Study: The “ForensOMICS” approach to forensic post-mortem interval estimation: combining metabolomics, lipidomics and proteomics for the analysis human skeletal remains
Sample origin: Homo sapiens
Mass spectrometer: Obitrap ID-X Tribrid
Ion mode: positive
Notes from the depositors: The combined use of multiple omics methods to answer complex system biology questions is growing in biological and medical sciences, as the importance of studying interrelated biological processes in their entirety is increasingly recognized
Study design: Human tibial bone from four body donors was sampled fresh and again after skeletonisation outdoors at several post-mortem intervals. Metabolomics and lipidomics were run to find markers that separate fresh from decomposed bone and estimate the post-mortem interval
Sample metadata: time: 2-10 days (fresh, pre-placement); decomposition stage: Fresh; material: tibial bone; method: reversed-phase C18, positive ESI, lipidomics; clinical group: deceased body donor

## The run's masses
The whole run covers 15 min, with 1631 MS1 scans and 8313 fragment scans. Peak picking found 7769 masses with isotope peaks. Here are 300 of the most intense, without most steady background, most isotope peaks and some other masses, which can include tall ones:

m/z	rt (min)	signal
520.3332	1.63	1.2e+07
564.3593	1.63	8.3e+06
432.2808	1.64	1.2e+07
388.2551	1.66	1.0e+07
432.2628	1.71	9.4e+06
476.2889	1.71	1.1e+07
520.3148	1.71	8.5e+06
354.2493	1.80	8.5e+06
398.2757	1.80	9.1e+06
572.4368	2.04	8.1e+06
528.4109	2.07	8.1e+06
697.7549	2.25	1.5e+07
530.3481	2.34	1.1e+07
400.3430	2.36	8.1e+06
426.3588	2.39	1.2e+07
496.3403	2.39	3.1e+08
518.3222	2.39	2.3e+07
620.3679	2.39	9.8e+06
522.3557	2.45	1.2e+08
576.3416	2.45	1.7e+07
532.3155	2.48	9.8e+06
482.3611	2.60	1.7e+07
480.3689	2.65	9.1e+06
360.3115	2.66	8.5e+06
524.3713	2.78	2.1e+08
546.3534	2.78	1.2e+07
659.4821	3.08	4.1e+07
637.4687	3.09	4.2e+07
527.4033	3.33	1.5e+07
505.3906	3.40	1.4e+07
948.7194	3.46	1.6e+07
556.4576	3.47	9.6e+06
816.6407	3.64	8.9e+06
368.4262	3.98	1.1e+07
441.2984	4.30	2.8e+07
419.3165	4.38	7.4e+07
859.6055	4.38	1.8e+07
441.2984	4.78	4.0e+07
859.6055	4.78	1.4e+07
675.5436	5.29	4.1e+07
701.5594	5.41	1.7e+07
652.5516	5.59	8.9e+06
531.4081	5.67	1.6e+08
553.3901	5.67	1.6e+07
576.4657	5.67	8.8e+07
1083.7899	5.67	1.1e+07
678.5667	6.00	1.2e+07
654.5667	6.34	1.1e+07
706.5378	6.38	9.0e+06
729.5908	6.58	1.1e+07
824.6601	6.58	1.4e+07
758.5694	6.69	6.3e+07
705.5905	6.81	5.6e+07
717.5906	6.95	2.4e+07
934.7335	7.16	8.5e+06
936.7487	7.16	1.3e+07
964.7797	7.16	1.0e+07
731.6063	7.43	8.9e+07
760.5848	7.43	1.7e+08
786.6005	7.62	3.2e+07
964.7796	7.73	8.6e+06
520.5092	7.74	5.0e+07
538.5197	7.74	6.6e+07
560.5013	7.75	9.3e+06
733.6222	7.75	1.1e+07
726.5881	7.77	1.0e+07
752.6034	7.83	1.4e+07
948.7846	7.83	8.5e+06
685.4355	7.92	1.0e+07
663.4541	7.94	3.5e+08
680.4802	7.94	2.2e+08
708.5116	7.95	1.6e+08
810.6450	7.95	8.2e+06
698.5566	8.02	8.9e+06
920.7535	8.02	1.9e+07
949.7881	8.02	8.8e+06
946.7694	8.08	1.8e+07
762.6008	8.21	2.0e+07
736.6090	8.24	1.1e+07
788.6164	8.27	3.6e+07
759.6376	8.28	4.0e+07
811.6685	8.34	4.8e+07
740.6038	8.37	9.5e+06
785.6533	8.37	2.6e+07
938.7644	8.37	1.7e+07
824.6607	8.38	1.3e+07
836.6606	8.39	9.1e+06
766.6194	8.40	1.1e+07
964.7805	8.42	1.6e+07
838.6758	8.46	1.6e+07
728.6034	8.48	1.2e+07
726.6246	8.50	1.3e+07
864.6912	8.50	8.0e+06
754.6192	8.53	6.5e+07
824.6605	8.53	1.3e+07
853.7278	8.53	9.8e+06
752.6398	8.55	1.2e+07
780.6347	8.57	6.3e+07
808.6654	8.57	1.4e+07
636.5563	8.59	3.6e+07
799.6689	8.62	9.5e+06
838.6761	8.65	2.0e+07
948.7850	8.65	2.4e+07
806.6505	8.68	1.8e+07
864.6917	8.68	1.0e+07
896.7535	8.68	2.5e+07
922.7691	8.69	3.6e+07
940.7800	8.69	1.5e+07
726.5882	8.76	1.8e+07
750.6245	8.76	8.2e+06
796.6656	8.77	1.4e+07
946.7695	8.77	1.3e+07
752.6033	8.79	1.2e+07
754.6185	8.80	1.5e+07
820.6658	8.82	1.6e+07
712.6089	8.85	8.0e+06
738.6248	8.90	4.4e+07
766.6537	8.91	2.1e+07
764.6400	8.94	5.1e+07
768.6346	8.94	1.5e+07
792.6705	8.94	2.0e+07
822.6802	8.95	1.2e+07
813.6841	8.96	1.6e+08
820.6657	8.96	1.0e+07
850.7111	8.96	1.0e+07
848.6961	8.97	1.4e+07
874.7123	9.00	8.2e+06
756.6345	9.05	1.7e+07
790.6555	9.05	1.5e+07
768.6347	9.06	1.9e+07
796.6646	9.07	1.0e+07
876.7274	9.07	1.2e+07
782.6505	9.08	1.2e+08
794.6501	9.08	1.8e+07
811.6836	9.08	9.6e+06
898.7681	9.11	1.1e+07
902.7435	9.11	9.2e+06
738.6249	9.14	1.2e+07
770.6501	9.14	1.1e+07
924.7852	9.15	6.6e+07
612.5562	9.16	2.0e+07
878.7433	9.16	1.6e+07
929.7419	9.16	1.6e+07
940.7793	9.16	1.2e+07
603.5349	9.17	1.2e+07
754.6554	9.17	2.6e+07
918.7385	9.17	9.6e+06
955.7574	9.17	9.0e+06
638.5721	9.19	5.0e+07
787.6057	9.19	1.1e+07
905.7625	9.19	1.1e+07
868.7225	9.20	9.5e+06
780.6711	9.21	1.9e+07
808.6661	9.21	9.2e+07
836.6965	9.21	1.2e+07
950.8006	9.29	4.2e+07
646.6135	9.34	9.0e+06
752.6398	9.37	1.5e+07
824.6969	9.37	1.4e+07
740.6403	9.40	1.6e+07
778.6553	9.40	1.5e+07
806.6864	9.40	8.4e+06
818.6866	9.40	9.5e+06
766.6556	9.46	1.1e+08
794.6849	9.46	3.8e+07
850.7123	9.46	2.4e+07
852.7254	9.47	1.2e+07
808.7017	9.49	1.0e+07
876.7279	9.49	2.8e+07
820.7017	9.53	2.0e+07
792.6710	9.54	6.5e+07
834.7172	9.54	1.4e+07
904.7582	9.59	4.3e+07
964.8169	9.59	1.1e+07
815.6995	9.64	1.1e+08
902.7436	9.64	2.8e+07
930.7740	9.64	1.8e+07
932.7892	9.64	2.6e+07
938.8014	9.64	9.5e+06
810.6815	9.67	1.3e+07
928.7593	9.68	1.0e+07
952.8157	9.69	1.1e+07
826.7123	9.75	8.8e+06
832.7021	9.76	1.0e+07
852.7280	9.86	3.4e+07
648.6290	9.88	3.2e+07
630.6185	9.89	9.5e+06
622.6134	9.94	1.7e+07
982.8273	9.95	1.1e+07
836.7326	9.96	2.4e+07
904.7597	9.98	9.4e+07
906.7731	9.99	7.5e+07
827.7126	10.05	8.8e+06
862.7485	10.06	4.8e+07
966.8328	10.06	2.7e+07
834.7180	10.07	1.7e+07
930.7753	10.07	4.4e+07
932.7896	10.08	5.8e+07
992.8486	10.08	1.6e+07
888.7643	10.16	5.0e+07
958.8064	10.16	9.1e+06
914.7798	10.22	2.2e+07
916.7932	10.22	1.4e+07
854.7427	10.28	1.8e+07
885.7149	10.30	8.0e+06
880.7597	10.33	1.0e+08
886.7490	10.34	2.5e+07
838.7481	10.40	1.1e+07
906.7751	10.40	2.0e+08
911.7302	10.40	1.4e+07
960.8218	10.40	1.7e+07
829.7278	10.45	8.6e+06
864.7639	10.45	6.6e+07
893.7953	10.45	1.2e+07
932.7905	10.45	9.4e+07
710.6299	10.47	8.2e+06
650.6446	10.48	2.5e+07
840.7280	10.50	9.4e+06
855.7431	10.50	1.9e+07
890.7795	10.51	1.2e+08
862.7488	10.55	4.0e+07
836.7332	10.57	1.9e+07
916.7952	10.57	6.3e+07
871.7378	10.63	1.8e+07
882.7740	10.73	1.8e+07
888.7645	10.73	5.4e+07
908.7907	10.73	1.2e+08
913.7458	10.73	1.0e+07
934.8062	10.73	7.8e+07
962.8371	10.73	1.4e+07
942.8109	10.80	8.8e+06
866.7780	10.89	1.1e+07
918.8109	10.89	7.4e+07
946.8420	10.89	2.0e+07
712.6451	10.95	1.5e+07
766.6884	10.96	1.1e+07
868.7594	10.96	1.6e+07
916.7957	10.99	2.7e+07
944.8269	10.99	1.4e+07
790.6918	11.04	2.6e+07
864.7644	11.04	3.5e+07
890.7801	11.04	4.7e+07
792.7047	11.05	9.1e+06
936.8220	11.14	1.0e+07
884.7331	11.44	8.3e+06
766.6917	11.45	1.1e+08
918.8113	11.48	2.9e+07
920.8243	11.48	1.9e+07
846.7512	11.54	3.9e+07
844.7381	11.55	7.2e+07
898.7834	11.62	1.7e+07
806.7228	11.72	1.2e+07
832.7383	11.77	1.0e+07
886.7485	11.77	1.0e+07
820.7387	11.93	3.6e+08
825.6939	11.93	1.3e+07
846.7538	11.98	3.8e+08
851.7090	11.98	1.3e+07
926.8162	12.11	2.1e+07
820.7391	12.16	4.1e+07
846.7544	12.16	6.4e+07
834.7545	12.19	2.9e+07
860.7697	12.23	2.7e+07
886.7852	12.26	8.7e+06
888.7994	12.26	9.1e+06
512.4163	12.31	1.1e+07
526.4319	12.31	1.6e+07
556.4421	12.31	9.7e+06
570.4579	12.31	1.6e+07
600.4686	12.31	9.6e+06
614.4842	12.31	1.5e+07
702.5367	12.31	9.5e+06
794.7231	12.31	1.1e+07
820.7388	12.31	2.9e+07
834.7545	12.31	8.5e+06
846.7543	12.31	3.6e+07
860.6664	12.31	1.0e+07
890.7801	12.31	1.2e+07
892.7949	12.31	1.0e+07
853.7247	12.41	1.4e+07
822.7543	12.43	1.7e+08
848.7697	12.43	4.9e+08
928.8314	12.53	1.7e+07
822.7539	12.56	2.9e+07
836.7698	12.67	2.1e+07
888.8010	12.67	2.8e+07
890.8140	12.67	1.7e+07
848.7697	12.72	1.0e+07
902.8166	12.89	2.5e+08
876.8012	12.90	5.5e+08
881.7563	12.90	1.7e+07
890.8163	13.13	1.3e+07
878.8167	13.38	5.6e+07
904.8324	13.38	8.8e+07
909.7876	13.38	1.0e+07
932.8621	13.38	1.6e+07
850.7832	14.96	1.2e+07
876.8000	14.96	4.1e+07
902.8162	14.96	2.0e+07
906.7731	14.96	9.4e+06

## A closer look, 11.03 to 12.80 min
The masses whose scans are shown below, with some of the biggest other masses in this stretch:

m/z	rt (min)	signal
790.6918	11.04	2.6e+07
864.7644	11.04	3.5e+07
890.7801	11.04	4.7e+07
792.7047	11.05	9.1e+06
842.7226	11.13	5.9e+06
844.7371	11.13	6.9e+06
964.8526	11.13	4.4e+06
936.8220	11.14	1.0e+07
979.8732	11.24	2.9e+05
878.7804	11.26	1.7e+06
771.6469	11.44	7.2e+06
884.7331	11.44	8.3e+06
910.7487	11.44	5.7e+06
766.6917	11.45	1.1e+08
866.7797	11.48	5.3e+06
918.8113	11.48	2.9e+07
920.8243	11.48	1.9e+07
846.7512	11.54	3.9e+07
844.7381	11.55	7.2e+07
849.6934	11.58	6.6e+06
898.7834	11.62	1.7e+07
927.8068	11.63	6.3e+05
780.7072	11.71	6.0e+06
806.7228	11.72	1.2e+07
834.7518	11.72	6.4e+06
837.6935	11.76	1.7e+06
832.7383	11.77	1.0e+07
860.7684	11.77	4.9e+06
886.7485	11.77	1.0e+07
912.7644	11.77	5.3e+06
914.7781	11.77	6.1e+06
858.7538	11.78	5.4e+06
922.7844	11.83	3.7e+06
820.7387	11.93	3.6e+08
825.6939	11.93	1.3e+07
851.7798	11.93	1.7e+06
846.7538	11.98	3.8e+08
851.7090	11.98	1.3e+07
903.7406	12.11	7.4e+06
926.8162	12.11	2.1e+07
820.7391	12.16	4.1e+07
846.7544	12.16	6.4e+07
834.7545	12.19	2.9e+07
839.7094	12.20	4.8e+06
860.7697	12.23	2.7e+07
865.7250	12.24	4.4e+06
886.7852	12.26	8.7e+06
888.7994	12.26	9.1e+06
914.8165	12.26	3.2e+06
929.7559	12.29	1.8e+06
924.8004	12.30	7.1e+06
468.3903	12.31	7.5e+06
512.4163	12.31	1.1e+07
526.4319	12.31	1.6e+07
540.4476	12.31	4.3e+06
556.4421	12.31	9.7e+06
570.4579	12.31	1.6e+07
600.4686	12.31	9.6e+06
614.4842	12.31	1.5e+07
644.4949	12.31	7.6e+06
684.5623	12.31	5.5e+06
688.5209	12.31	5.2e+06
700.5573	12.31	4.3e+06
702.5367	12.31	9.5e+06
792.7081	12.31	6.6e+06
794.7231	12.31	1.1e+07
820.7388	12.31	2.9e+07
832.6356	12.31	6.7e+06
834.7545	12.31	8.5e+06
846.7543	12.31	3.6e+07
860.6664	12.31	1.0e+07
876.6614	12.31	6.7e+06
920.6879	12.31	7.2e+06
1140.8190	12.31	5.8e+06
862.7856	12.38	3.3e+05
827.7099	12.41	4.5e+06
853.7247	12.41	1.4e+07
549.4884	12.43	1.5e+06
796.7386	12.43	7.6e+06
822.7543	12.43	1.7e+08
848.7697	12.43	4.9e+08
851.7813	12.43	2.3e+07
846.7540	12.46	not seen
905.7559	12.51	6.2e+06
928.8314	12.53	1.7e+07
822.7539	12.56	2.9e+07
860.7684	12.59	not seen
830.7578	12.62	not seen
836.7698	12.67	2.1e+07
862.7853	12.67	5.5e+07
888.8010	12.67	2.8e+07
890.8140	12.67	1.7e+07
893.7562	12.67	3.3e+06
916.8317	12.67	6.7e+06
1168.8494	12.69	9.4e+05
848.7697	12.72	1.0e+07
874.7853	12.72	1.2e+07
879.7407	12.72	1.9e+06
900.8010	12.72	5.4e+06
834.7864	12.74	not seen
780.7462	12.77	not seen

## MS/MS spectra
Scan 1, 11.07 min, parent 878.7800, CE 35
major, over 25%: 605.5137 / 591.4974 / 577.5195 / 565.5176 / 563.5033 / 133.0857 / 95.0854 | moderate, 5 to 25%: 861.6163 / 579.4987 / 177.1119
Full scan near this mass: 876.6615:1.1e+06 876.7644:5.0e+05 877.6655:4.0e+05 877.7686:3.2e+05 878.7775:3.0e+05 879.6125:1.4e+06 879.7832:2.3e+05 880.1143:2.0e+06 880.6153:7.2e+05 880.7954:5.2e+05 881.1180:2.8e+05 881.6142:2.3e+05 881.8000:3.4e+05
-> Fragments: 605.5137 C38H69O5+, 591.4974 C37H67O5+, 577.5195 C37H69O4+, 565.5176 C36H69O4+, 563.5033 C36H67O4+, 95.0854 C7H11+. Likely formula C54H100O7 ([M+NH4]+, ion C54H104NO7+). Likely class: Glycerolipids.

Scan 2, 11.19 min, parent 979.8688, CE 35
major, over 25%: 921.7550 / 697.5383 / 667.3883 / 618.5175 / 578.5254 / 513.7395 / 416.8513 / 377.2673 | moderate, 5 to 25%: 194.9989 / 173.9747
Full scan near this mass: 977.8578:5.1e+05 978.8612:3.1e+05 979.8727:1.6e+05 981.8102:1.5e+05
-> Best ion formula, uncertain: C59H115N2O8+. Another ion of the same compound would help confirm this.

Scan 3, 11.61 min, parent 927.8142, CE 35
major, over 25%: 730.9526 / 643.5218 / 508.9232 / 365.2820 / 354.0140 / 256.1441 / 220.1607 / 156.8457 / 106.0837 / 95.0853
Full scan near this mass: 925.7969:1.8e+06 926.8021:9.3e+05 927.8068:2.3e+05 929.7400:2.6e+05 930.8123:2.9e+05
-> Best ion formula, uncertain: C58H107N2O6+. Another ion of the same compound would help confirm this.

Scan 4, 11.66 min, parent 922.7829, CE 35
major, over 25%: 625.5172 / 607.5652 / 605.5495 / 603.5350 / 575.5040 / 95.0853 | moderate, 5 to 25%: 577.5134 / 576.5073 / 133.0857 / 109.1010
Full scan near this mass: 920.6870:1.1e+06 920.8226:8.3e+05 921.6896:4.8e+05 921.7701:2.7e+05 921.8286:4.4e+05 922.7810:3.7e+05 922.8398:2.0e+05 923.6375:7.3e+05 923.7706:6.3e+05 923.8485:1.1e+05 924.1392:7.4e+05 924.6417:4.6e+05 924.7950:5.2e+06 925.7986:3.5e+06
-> Assigned ions: 607.5652 C39H75O4+, 603.5350 C39H71O4+. [M+NH4]+ of TG 56:7, C59H100O6 (rule-based lipid annotation).

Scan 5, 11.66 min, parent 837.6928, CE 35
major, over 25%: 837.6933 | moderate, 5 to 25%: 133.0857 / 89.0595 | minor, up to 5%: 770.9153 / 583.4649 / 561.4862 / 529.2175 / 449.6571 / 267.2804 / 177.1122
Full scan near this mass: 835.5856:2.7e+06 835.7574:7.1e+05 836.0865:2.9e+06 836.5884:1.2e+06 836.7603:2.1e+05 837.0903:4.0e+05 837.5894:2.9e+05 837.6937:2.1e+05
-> Best ion formula, uncertain: C52H94NaO6+.

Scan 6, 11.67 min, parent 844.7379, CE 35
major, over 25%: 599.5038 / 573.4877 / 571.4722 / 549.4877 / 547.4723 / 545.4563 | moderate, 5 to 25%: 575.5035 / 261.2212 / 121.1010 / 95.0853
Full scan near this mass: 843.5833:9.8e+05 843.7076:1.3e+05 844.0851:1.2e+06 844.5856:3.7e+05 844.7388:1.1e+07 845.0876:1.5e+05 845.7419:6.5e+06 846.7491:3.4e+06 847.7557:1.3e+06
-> Peaks explained: 573.4877 C37H65O4+, 571.4722 C37H63O4+, 549.4877 C35H65O4+. [M+NH4]+ of TG 50:4, C53H94O6 (rule-based lipid annotation).

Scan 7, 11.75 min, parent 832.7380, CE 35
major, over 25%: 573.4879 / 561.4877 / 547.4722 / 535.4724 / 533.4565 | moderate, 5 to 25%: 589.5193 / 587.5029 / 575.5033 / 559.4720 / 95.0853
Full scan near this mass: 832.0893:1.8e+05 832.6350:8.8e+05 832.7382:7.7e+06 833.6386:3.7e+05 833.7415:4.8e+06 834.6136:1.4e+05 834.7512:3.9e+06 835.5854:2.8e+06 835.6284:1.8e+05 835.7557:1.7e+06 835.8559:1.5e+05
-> Fragment formulas: 575.5033 C37H67O4+, 573.4879 C37H65O4+, 561.4877 C36H65O4+, 547.4722 C35H63O4+, 535.4724 C34H63O4+, 533.4565 C34H61O4+. Lipid: TG 49:3 (C52H94O6, [M+NH4]+).

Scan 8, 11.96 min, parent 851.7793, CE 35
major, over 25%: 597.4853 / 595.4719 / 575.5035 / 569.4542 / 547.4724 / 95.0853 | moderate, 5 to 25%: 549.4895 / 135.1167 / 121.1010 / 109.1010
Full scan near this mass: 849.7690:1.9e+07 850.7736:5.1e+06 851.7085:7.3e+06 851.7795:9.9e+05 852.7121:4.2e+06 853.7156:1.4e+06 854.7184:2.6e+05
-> Composition C52H103N2O6+; not identified further. Another ion of the same compound would help confirm this.

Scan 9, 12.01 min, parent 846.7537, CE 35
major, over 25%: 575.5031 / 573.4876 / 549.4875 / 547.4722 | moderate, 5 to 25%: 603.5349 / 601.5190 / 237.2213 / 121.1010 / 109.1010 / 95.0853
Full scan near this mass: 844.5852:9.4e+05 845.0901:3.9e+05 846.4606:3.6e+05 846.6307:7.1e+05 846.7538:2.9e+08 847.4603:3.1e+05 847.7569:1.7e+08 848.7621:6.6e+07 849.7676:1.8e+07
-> Assigned ions: 575.5031 C37H67O4+, 573.4876 C37H65O4+, 549.4875 C35H65O4+, 547.4722 C35H63O4+. Level 3: TG 50:3 | C53H96O6 | [M+NH4]+.

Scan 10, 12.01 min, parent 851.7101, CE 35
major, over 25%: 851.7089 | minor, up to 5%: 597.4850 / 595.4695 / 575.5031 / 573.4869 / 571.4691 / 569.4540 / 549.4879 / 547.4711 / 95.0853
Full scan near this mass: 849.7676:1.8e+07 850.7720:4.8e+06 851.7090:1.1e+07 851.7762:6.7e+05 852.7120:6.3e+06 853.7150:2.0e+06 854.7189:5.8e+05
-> Elutes with scan 9, and the two masses fit one molecule, C53H96O6, as [M+NH4]+ there and [M+Na]+ here. The ion is then C53H96NaO6+.

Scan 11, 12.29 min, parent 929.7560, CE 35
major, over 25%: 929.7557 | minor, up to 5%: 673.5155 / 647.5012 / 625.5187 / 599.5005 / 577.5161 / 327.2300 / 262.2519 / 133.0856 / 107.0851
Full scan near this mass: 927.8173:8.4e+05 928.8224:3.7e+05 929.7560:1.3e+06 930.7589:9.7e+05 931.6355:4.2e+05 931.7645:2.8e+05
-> Assigned ions: 673.5155 C43H70NaO4+, 107.0851 C8H11+. Likely formula C59H102O6 ([M+Na]+, ion C59H102NaO6+). Likely class: Glycerolipids.

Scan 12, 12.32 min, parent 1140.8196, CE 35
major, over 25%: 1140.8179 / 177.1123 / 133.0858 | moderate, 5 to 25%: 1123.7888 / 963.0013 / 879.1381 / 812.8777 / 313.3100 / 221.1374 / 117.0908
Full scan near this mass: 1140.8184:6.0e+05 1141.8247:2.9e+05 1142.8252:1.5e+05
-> Fragments: 1123.7888 C56H115O21+, 177.1123 C8H17O4+. Likely formula C56H114O21 ([M+NH4]+, ion C56H118NO21+).
Structure candidates for C56H114O21 [M+NH4]+, most likely first:
  0.50 Polyethylene glycol cetyl ether, CCCCCCCCCCCCCCCCOCCOCCOCCOCCOCCOCCOCCOCCOCCOCCOCCOCCOCCOCCOCCOCCOCCOCCOCCOCCO
  0.03 CC(C)CCCCCCCCCCCCCOCCOCCOCCOCCOCCOCCOCCOCCOCCOCCOCCOCCOCCOCCOCCOCCOCCOCCOCCOCCO
  0.47 not listed

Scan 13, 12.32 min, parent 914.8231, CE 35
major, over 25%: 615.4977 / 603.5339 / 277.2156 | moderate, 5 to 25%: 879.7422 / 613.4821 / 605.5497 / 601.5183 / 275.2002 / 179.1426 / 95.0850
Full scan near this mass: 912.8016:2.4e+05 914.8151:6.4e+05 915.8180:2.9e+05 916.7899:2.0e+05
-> Fragment formulas: 615.4977 C39H67O5+, 603.5339 C39H71O4+, 277.2156 C18H29O2+. Best ion formula, uncertain: C58H108NO6+.

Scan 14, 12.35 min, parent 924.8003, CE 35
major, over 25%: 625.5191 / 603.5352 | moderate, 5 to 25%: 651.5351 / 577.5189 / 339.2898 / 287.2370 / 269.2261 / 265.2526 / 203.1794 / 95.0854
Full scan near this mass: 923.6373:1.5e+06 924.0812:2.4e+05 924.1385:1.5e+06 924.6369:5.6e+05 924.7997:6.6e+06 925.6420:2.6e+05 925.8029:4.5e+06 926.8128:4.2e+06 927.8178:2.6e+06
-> Comes out with scan 11, and together they fit one molecule, C59H102O6, as [M+Na]+ there and [M+NH4]+ here. The ion is then C59H106NO6+.

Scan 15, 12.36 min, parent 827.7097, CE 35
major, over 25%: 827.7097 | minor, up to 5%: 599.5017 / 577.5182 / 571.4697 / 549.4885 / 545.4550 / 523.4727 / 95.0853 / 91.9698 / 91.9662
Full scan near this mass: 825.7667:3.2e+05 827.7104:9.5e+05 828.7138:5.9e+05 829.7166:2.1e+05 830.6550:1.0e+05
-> Assigned ions: 599.5017 C37H68NaO4+, 571.4697 C35H64NaO4+, 549.4885 C35H65O4+, 523.4727 C33H63O4+, 95.0853 C7H11+. Likely formula C51H96O6 ([M+Na]+, ion C51H96NaO6+). Likely class: Glycerolipids.

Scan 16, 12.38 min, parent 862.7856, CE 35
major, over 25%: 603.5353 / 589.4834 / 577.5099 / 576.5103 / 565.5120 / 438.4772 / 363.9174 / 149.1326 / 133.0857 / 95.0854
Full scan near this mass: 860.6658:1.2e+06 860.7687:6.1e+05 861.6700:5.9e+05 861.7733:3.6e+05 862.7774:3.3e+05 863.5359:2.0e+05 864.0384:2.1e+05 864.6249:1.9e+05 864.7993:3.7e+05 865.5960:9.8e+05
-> Fragment formulas: 603.5353 C39H71O4+, 149.1326 C11H17+, 95.0854 C7H11+. Best ion formula, uncertain: C54H104NO6+. Likely class: Glycerolipids.

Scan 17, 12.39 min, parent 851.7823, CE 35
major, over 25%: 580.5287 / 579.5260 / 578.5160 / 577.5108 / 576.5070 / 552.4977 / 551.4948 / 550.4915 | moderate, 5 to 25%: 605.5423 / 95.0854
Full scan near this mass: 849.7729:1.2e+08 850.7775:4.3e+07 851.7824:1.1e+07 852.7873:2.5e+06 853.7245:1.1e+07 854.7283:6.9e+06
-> Composition C52H103N2O6+; not identified further. Another ion of the same compound would help confirm this.

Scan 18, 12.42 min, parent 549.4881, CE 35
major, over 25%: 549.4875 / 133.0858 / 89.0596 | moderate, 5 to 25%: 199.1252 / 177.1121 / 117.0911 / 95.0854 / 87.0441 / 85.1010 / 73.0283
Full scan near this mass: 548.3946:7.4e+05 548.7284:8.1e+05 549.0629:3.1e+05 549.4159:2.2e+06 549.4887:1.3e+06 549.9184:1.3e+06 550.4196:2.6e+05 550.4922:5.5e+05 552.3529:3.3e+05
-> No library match. Formula: undetermined. Fragments with one fitting formula: 95.0854 C7H11+, 89.0596 C4H9O2+, 87.0441 C4H7O2+, 85.1010 C6H13+, 73.0283 C3H5O2+. Commonly read as 89.0596 (polyethylene glycol unit), though other structures fit. The spectrum may be mixed.

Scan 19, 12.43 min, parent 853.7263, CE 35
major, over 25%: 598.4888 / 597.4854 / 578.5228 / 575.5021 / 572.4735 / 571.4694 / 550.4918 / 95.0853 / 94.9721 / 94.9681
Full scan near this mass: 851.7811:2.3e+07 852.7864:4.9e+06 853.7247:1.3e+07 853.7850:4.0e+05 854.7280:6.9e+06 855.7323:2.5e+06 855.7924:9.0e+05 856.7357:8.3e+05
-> Composition C53H98NaO6+; not identified further. Another ion of the same compound would help confirm this.

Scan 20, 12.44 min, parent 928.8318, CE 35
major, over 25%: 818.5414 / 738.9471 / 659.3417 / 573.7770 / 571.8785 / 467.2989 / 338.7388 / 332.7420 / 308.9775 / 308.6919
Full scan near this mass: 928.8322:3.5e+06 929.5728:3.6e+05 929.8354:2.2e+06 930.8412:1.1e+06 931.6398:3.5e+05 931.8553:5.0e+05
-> Best ion formula, uncertain: C59H110NO6+. Much of the strong signal is not assigned to this ion.

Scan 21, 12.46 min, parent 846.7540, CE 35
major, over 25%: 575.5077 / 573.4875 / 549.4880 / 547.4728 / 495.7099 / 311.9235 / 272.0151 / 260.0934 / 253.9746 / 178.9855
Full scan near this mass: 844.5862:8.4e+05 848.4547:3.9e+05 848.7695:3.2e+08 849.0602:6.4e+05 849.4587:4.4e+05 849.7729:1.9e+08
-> Fragment formulas: 549.4880 C35H65O4+, 547.4728 C35H63O4+. Likely formula C53H96O6 ([M+NH4]+, ion C53H100NO6+).

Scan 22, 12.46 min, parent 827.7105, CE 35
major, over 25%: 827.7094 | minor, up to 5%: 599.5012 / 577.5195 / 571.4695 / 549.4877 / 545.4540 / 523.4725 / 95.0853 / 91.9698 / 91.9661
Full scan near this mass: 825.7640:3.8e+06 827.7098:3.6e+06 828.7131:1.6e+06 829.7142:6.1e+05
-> Assigned ions: 599.5012 C37H68NaO4+, 571.4695 C35H64NaO4+, 549.4877 C35H65O4+, 523.4725 C33H63O4+. Likely formula C51H96O6 ([M+Na]+, ion C51H96NaO6+). Likely class: Glycerolipids.

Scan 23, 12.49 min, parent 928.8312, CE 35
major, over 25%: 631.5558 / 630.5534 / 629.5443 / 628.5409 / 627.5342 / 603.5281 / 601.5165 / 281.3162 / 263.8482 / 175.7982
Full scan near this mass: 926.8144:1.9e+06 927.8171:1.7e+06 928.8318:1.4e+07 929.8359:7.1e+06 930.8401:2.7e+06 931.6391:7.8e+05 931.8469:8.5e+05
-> Peaks explained: 627.5342 C41H71O4+, 601.5165 C39H69O4+. Composition C59H110NO6+; not identified further.

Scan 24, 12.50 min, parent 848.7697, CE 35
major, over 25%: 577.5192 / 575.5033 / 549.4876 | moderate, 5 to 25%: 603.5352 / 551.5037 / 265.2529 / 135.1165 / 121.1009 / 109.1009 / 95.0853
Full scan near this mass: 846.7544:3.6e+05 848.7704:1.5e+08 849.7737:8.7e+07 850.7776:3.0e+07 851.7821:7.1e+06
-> Peaks explained: 575.5033 C37H67O4+, 549.4876 C35H65O4+. [M+NH4]+ of TG 50:2, C53H98O6 (rule-based lipid annotation).

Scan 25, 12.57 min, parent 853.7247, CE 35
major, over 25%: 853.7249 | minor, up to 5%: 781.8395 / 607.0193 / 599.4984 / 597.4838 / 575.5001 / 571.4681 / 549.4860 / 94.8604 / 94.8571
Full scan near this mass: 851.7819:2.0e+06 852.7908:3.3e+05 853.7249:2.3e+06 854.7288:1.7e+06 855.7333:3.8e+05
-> Elutes with scan 24, and together they fit one molecule, C53H98O6, as [M+NH4]+ there and [M+Na]+ here. That would make the ion C53H98NaO6+.

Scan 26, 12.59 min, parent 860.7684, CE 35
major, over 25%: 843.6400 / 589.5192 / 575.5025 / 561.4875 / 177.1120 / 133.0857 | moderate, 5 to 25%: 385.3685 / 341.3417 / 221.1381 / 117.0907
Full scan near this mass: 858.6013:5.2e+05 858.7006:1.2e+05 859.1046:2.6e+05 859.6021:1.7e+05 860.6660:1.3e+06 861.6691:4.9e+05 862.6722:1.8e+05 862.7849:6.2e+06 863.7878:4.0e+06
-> Fragments: 589.5192 C38H69O4+, 575.5025 C37H67O4+, 561.4875 C36H65O4+, 117.0907 C6H13O2+. [M+NH4]+ of TG 51:3, C54H98O6 (rule-based lipid annotation).

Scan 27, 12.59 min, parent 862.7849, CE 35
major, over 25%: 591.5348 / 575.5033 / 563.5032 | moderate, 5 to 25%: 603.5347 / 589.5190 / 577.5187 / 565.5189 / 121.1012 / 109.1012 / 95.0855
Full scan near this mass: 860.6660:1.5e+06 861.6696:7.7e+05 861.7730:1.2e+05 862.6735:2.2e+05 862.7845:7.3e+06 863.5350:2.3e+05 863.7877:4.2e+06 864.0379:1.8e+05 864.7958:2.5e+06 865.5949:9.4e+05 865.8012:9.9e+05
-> Assigned product ions: 603.5347 C39H71O4+, 591.5348 C38H71O4+, 575.5033 C37H67O4+, 563.5032 C36H67O4+. triacylglycerol; TG 51:2; C54H100O6; [M+NH4]+.

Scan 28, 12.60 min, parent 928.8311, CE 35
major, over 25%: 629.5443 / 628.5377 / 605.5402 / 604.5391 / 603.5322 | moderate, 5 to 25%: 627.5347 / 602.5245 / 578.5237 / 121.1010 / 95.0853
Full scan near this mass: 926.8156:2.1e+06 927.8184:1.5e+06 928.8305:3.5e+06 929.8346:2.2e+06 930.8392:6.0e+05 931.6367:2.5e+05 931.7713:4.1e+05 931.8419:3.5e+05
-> Peaks explained: 627.5347 C41H71O4+, 603.5322 C39H71O4+. Lipid: TG 56:4 (C59H106O6, [M+NH4]+).

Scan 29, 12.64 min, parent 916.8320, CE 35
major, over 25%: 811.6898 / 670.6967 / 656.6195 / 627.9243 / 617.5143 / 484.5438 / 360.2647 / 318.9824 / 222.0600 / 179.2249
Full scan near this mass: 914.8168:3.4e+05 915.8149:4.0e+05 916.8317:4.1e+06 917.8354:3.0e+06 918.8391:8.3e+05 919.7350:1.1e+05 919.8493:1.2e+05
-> Assigned product ions: 656.6195 C40H82NO5+, 617.5143 C39H69O5+. Best ion formula, uncertain: C58H110NO6+. Much of the strong signal is not assigned to this ion.

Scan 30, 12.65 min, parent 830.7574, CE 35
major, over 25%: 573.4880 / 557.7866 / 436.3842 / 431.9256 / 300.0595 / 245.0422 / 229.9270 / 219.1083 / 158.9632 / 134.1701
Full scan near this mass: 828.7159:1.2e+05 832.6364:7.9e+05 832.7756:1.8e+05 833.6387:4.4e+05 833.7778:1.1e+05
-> Best ion formula, uncertain: C53H100NO5+. A better scan would help confirm this. Much of the strong signal is not assigned to this ion.

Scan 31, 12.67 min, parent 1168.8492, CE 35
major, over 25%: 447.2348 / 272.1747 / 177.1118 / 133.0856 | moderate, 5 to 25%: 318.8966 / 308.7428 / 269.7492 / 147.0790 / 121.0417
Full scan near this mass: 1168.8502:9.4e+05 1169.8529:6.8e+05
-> Fragments: 447.2348 C25H35O7+, 177.1118 C8H17O4+. Best ion formula, uncertain: C58H122NO21+.
Structure candidates for C58H118O21 [M+NH4]+, most likely first:
  0.42 CCCCCCCCCCCCCCCCCCOCCOCCOCCOCCOCCOCCOCCOCCOCCOCCOCCOCCOCCOCCOCCOCCOCCOCCOCCOCCO
  0.58 not listed

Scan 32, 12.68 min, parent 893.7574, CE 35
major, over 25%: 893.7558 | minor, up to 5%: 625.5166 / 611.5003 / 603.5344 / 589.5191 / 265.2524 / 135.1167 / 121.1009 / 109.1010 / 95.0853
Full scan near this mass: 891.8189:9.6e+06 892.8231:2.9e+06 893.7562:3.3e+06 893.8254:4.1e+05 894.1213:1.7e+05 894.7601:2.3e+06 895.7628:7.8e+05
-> Assigned product ions: 603.5344 C39H71O4+, 589.5191 C38H69O4+, 95.0853 C7H11+. Likely formula C56H102O6 ([M+Na]+, ion C56H102NaO6+). Likely class: Glycerolipids.

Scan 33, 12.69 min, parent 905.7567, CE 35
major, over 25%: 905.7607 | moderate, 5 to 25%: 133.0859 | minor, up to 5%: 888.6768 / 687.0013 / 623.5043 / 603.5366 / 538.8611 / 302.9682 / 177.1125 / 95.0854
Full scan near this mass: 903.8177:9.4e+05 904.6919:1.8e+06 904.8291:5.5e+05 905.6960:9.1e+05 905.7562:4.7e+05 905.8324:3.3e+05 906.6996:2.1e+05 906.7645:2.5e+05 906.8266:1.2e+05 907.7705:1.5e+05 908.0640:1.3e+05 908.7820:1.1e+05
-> Best ion formula, uncertain: C59H101O6+. A better scan would help confirm this. The spectrum may be mixed.

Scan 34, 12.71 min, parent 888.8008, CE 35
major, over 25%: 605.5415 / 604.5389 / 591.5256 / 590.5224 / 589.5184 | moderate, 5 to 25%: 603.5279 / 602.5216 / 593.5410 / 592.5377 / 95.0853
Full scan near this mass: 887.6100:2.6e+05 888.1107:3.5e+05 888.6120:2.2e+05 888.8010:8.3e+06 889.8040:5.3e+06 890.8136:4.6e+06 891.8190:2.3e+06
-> Comes out with scan 32, and together they fit one molecule, C56H102O6, as [M+Na]+ there and [M+NH4]+ here. That would make the ion C56H106NO6+.

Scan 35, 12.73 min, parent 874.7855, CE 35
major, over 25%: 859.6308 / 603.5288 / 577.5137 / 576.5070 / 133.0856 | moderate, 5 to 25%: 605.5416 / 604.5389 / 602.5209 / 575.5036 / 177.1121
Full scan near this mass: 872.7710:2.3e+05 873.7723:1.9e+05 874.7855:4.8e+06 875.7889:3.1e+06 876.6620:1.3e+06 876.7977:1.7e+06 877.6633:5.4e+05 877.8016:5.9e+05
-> Composition C55H104NO6+; not identified further.

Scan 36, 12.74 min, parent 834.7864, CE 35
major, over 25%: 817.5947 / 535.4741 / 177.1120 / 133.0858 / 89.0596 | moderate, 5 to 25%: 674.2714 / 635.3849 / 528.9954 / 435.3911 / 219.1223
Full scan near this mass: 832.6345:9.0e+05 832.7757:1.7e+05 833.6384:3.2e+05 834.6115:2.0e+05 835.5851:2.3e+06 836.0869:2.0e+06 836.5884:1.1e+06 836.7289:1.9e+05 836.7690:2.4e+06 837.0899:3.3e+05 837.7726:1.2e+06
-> Best ion formula, uncertain: C53H104NO5+. A better scan would help confirm this.

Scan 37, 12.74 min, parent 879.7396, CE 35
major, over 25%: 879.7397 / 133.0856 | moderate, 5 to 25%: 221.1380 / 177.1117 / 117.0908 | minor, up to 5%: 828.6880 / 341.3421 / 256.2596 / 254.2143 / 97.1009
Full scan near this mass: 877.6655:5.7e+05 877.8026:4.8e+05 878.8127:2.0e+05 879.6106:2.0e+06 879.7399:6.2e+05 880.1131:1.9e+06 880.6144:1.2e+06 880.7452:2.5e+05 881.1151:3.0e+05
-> Likely formula C55H100O6 ([M+Na]+, ion C55H100NaO6+). Likely class: Glycerolipids. A better scan would help confirm this. The spectrum may be mixed.

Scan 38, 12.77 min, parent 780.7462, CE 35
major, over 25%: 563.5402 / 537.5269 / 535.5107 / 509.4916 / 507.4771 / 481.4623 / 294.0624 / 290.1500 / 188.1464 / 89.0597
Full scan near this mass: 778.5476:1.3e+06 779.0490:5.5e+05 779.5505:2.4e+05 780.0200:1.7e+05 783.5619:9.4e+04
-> Assigned product ions: 563.5402 C37H71O3+, 509.4916 C33H65O3+, 507.4771 C33H63O3+, 481.4623 C31H61O3+. Best ion formula, uncertain: C49H98NO5+.

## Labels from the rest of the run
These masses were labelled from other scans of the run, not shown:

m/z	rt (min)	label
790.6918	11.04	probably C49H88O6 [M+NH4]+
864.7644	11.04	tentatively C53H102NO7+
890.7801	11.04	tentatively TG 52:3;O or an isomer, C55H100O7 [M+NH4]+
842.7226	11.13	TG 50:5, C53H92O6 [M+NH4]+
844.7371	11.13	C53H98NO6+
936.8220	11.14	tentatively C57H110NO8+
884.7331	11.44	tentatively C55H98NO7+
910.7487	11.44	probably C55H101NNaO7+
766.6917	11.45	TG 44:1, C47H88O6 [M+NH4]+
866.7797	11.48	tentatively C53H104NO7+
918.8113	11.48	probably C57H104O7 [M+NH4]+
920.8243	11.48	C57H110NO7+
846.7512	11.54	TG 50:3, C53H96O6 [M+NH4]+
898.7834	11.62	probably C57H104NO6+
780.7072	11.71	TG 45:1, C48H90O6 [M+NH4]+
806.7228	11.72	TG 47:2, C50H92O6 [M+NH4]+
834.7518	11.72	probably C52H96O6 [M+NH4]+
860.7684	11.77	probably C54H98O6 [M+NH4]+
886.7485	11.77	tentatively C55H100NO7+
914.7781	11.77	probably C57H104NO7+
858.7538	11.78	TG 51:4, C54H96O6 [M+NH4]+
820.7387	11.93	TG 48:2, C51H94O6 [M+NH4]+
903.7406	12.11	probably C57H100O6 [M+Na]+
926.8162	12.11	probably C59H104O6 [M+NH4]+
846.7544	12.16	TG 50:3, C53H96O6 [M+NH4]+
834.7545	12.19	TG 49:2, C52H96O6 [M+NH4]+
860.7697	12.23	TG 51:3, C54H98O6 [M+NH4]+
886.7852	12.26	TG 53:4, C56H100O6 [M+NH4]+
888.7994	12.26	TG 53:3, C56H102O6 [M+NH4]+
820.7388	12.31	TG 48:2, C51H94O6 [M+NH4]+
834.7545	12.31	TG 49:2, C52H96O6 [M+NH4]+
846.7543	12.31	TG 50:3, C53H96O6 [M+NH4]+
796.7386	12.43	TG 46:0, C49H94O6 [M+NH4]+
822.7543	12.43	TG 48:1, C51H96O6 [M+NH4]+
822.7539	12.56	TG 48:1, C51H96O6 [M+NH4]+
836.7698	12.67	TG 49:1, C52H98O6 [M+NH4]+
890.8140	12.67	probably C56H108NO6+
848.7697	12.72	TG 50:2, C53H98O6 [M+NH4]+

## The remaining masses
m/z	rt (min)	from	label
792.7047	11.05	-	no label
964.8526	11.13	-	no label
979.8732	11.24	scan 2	tentatively C59H115N2O8+
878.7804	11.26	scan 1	probably C54H100O7 [M+NH4]+
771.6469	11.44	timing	probably [M+Na]+ of the molecule that gives 766.6917 (TG 44:1)
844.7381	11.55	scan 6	TG 50:4, C53H94O6 [M+NH4]+
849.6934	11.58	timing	probably [M+Na]+ of the molecule that gives 844.7381 (TG 50:4)
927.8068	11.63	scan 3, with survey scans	probably an isotope peak of 924.7940, and not the ion that its scan alone suggests
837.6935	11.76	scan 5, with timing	probably [M+Na]+ of the molecule that gives 832.7383 (TG 49:3)
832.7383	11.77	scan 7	TG 49:3, C52H94O6 [M+NH4]+
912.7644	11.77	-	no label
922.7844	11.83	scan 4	TG 56:7, C59H100O6 [M+NH4]+
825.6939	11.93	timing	probably [M+Na]+ of the molecule that gives 820.7387 (TG 48:2)
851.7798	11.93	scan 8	probably C52H103N2O6+
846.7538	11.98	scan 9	TG 50:3, C53H96O6 [M+NH4]+
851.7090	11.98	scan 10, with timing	probably [M+Na]+ of the molecule that gives 846.7538 (TG 50:3)
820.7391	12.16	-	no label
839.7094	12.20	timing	probably [M+Na]+ of the molecule that gives 834.7545 (TG 49:2)
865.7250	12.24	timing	probably [M+Na]+ of the molecule that gives 860.7697 (TG 51:3)
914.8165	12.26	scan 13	tentatively C58H108NO6+
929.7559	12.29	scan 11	probably C59H102O6 [M+Na]+
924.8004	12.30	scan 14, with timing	probably [M+NH4]+ of the molecule that gives 929.7559 (C59H102O6)
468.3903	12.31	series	probably a PEG-type polymer or detergent, in a series with steps of C2H4O
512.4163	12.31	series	probably a PEG-type polymer or detergent, in a series with steps of C2H4O
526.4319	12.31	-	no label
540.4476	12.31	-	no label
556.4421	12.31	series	probably a PEG-type polymer or detergent, in a series with steps of C2H4O
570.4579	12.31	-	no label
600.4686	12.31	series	probably a PEG-type polymer or detergent, in a series with steps of C2H4O
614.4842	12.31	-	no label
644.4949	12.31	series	probably a PEG-type polymer or detergent, in a series with steps of C2H4O
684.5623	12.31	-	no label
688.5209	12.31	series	probably a PEG-type polymer or detergent, in a series with steps of C2H4O
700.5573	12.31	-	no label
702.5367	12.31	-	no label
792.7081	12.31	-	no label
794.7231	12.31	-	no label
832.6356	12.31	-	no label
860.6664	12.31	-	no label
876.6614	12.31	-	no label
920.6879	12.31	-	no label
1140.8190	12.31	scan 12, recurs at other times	probably C56H114O21 [M+NH4]+ (perhaps background, or a peak's tail)
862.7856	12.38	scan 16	tentatively C54H104NO6+
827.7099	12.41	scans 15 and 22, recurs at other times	probably C51H96O6 [M+Na]+ (perhaps background, or a peak's tail)
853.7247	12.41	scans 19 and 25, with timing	probably [M+Na]+ of the molecule that gives 848.7697 (TG 50:2)
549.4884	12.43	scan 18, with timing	probably an in-source fragment of the molecule that gives 848.7697 (TG 50:2)
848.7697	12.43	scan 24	TG 50:2, C53H98O6 [M+NH4]+
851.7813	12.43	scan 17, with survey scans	probably an isotope peak of 848.7697, and not the ion that its scan alone suggests
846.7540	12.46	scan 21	probably C53H96O6 [M+NH4]+ (not in the survey scan, so doubtful)
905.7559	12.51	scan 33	tentatively C59H101O6+ (the spectrum may be mixed)
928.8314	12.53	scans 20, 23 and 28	TG 56:4, C59H106O6 [M+NH4]+
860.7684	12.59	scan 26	TG 51:3, C54H98O6 [M+NH4]+ (not in the survey scan, so doubtful)
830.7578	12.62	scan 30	tentatively C53H100NO5+ (the spectrum may be mixed) (not in the survey scan, so doubtful)
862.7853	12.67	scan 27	TG 51:2, C54H100O6 [M+NH4]+
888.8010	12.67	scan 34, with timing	probably [M+NH4]+ of the molecule that gives 893.7562 (C56H102O6)
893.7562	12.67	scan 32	probably C56H102O6 [M+Na]+
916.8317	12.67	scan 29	tentatively C58H110NO6+ (the spectrum may be mixed)
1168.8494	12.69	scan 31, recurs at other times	tentatively C58H122NO21+ (perhaps background, or a peak's tail)
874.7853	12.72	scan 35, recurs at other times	probably C55H104NO6+ (perhaps background, or a peak's tail)
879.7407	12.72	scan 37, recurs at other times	probably C55H100O6 [M+Na]+ (the spectrum may be mixed) (perhaps background, or a peak's tail)
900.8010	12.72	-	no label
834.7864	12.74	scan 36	tentatively C53H104NO5+ (not in the survey scan, so doubtful)
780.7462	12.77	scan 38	tentatively C49H98NO5+ (not in the survey scan, so doubtful)

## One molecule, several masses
- At 11.45 min, 2 masses probably come from one molecule, TG 44:1 (C47H88O6): 766.6917 [M+NH4]+ and 771.6469 [M+Na]+.
- At 11.55 min, 2 masses probably come from one molecule, TG 50:4 (C53H94O6): 844.7381 [M+NH4]+ and 849.6934 [M+Na]+.
- At 11.77 min, 2 masses probably come from one molecule, TG 49:3 (C52H94O6): 832.7383 [M+NH4]+ and 837.6935 [M+Na]+.
- At 11.93 min, 2 masses probably come from one molecule, TG 48:2 (C51H94O6): 820.7387 [M+NH4]+ and 825.6939 [M+Na]+.
- At 11.98 min, 2 masses probably come from one molecule, TG 50:3 (C53H96O6): 846.7538 [M+NH4]+ and 851.7090 [M+Na]+.
- At 12.19 min, 2 masses probably come from one molecule, TG 49:2 (C52H96O6): 834.7545 [M+NH4]+ and 839.7094 [M+Na]+.
- At 12.23 min, 2 masses probably come from one molecule, TG 51:3 (C54H98O6): 860.7697 [M+NH4]+ and 865.7250 [M+Na]+.
- At 12.29 min, 2 masses probably come from one molecule, C59H102O6: 929.7559 [M+Na]+ and 924.8004 [M+NH4]+.
- At 12.43 min, 3 masses probably come from one molecule, TG 50:2 (C53H98O6): 848.7697 [M+NH4]+, 853.7247 [M+Na]+ and 549.4884 fragment.
- At 12.67 min, 2 masses probably come from one molecule, C56H102O6: 893.7562 [M+Na]+ and 888.8010 [M+NH4]+.